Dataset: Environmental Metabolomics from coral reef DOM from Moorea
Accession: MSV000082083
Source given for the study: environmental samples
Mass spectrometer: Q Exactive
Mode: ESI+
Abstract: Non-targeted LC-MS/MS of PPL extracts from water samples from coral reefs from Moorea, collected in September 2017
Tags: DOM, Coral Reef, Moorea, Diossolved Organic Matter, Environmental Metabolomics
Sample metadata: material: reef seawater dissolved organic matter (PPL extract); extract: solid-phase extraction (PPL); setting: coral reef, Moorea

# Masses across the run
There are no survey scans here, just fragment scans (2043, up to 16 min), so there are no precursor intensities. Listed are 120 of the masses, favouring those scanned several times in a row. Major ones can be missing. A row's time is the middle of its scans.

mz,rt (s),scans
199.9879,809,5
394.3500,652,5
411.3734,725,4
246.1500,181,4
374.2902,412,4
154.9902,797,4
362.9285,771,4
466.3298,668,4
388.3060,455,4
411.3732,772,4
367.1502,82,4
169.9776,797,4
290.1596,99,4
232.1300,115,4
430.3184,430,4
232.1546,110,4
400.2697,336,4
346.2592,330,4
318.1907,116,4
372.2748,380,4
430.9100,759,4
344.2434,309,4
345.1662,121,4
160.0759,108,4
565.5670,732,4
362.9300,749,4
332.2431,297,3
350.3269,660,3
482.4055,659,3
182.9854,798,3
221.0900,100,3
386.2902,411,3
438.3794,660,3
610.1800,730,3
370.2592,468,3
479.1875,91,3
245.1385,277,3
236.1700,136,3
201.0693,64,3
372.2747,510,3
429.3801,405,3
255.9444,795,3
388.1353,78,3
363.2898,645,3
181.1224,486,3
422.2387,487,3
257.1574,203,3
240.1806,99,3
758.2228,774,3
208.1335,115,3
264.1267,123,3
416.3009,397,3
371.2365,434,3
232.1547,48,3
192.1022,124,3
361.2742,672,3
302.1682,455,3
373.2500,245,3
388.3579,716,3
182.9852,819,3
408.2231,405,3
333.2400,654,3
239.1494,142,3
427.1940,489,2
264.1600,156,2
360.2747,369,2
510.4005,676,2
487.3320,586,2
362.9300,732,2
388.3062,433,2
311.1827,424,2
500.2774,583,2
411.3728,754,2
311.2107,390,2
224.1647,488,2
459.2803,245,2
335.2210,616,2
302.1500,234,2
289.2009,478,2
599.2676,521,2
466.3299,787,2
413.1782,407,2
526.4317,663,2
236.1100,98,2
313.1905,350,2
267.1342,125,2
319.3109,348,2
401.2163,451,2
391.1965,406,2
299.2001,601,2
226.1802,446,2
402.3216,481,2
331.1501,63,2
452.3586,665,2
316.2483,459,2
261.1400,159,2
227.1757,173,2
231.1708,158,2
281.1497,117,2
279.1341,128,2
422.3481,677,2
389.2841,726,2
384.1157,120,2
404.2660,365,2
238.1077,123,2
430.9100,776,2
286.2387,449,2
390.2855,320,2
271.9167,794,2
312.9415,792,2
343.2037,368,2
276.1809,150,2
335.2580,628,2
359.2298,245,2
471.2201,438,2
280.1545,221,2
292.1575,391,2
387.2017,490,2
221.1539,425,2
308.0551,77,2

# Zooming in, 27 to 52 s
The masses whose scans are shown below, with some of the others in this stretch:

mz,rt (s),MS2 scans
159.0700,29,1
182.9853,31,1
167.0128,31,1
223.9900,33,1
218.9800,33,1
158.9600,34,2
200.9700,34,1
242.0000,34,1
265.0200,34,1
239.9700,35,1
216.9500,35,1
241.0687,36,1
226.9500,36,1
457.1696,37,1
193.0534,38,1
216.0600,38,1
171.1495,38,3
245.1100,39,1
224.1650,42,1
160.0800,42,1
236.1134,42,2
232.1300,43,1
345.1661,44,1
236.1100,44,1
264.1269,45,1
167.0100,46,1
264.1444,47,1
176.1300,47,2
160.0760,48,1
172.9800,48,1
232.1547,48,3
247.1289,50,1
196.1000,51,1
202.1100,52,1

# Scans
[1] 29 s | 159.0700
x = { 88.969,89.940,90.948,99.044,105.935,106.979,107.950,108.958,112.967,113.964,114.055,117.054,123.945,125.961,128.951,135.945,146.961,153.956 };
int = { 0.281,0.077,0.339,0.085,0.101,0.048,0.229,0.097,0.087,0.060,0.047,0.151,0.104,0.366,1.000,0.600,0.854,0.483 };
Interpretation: Likely inorganic or metal-containing ion.

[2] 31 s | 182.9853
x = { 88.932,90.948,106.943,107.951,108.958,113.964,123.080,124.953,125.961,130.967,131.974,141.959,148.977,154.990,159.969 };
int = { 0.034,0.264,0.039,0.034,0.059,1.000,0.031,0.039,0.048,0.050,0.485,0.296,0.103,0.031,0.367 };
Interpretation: Likely inorganic or metal-containing ion.

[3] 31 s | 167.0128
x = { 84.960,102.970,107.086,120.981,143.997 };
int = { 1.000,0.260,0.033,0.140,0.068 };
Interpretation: Likely inorganic or metal-containing ion.

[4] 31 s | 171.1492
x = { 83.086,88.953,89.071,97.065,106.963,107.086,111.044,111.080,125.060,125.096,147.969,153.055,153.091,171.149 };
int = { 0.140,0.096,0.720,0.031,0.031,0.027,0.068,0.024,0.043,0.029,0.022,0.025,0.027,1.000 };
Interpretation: C9H19N2O+; most likely C9H18N2O as [M+H]+. No structure assigned.

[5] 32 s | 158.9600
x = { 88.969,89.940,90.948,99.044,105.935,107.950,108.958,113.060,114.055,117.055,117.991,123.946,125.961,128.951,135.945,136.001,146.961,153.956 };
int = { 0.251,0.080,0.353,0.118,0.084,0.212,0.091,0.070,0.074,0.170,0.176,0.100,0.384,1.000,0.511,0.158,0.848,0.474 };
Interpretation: Likely inorganic or metal-containing ion.

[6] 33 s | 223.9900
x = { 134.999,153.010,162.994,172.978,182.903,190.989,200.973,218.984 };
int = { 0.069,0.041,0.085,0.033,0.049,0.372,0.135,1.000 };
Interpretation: Likely metal adduct ion.

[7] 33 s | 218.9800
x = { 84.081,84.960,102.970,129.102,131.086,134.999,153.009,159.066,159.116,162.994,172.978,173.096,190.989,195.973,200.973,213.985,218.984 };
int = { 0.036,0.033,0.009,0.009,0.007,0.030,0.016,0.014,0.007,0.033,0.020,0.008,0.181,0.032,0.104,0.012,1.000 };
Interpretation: Formula: undetermined. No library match.

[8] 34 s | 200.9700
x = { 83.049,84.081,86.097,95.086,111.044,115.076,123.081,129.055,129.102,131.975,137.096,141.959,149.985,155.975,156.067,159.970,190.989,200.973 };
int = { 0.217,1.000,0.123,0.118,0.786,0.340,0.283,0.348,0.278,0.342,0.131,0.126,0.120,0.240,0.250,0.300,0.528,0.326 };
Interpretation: Reads as iron adduct ion (FeC3H8NO4Na+). A better scan would help confirm this.

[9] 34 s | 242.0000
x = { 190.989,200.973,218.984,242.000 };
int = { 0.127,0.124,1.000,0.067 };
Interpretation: Likely inorganic or metal-containing ion.

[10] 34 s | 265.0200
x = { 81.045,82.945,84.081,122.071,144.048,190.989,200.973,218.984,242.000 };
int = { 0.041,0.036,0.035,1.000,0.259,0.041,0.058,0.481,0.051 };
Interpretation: Likely inorganic or metal-containing ion. A better scan would help confirm this.

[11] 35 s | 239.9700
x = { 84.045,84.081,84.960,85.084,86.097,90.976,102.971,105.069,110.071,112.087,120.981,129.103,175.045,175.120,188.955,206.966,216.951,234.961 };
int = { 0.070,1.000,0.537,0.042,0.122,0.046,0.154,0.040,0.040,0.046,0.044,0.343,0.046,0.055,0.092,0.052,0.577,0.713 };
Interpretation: Likely inorganic or metal-containing ion.

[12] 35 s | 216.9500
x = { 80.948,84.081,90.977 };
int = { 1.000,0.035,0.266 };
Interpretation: Likely inorganic or metal-containing ion.

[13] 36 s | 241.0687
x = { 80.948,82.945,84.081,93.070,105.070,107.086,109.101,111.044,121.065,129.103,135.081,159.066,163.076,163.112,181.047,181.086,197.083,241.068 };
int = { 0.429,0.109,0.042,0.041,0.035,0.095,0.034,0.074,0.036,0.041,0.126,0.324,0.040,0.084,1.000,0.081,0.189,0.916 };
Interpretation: Losses from the precursor: C2H4O2 to 181.047. Likely triacetin, CC(=O)OCC(COC(C)=O)OC(C)=O (C9H14O6, [M+Na]+).
Possible structures for C9H14O6 [M+Na]+ (probability):
- triacetin, CC(=O)OCC(COC(C)=O)OC(C)=O (78%)
- something else (22%)

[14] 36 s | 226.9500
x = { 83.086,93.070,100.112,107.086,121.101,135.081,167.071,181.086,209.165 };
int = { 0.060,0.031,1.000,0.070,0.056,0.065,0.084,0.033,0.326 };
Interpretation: Likely salt cluster ion. A better scan would help confirm this.

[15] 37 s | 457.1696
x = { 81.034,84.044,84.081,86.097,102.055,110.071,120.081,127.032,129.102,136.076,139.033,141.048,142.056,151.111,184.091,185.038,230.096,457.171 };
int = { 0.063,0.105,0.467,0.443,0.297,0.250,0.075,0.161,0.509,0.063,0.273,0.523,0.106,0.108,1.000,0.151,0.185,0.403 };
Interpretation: C18H29N6O4S2+; most likely C18H28N6O4S2 as [M+H]+. No structure assigned.
Possible structures for C18H28N6O4S2 [M+H]+ (probability):
- CN(C)C(Cc1ncn(C)c1SSc1c(CC(C(=O)O)N(C)C)ncn1C)C(=O)O (38%)
- something else (62%)

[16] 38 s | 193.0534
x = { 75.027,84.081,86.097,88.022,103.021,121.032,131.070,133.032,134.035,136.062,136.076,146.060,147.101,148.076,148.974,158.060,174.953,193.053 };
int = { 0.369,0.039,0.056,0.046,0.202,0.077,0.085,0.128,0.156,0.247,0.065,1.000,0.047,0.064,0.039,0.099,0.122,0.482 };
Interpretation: Losses from the precursor: C2H4O2 to 133.032. Ion formula probably C7H13O4S+. This ion alone may not settle the call.

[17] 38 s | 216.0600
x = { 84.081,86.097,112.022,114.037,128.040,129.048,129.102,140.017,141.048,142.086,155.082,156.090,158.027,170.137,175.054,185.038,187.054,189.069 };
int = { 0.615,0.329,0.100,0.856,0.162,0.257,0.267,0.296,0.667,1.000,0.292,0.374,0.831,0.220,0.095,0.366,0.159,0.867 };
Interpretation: Formula: undetermined. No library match.

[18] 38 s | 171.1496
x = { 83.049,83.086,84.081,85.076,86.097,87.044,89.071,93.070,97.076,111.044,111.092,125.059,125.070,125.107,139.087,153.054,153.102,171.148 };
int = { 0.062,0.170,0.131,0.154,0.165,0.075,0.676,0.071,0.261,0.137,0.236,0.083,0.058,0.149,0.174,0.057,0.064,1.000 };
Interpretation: Losses from the precursor: C2H6O to 125.107. Ion formula probably C9H19N2O+.

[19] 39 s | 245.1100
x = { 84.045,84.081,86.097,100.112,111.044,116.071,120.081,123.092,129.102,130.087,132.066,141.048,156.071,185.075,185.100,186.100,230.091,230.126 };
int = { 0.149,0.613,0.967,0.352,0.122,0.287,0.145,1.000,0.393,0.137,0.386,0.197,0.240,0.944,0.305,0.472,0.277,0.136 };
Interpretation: Low-mass fragments fit 132.066 C5H10NO3+, 129.102 C6H13N2O+, 116.071 C5H10NO2+, 86.097 C5H12N+, 84.081 C5H10N+. Formula: undetermined. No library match.

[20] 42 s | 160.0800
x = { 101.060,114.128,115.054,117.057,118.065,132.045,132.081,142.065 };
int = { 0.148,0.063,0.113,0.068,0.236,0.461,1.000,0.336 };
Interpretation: Formula: undetermined. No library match.

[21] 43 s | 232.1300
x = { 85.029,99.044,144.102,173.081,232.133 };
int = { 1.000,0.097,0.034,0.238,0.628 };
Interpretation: Low-mass fragments fit 99.044 C5H7O2+, 85.029 C4H5O2+. Formula: undetermined. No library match.

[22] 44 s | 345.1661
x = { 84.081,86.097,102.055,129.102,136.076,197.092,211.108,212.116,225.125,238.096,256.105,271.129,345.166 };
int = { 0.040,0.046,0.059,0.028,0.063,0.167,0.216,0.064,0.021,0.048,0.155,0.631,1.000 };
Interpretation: C15H25N2O7+; most likely C15H24N2O7 as [M+H]+. No structure assigned.

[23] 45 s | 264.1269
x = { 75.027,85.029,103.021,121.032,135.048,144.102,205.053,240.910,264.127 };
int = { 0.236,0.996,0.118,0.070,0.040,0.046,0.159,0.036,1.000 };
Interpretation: Losses from the precursor: C3H9N to 205.053. Ion formula C11H22NO4S+; adduct and structure open.

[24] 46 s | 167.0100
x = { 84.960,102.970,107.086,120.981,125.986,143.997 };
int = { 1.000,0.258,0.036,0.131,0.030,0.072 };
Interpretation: Reads as calcium adduct ion (CaC3H8N2O2Na+).

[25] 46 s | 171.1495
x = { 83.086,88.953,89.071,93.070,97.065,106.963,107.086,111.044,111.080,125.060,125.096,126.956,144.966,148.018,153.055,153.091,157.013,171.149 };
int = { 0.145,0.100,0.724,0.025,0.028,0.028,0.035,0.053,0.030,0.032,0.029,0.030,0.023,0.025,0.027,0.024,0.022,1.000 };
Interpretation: C9H19N2O+; most likely C9H18N2O as [M+H]+. No structure assigned.

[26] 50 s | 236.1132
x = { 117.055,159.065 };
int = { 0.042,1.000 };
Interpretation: Likely triacetin, CC(=O)OCC(COC(C)=O)OC(C)=O (C9H14O6, [M+NH4]+).
Possible structures for C9H14O6 [M+NH4]+ (probability):
- triacetin, CC(=O)OCC(COC(C)=O)OC(C)=O (81%)
- 1,1-diacetyloxypropan-2-yl acetate, CC(=O)OC(C)C(OC(C)=O)OC(C)=O (4%)
- something else (15%)

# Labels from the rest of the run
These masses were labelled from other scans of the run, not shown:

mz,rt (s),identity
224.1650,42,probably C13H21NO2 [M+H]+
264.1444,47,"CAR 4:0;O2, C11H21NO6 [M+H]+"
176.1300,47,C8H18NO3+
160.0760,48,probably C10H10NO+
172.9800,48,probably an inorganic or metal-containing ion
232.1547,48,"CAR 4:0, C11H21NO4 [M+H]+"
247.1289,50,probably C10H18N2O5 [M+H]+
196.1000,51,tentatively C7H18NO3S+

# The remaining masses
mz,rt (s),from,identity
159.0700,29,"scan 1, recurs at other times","probably an inorganic or metal-containing ion (perhaps background, or a peak's tail)"
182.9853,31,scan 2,probably an inorganic or metal-containing ion
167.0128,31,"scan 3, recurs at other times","probably an inorganic or metal-containing ion (perhaps background, or a peak's tail)"
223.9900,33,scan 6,probably a metal adduct ion
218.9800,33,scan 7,unknown
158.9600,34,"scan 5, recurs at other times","probably an inorganic or metal-containing ion (perhaps background, or a peak's tail)"
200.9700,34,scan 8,probably an iron adduct ion
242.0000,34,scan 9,probably an inorganic or metal-containing ion
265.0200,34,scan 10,probably an inorganic or metal-containing ion
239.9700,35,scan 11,probably an inorganic or metal-containing ion
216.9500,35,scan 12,probably an inorganic or metal-containing ion
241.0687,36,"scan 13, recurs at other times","likely triacetin, C9H14O6 [M+Na]+ (perhaps background, or a peak's tail)"
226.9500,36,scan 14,probably a salt cluster ion
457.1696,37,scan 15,probably C18H28N6O4S2 [M+H]+
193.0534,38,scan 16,tentatively C7H13O4S+
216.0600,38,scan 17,unknown
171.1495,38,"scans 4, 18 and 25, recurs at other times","probably C9H18N2O [M+H]+ (perhaps background, or a peak's tail)"
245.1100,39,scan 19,unknown
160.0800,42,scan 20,unknown
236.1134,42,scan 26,"likely triacetin, C9H14O6 [M+NH4]+"
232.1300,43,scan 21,unknown
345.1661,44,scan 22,probably C15H24N2O7 [M+H]+
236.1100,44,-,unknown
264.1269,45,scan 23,C11H22NO4S+
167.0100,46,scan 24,probably a calcium adduct ion
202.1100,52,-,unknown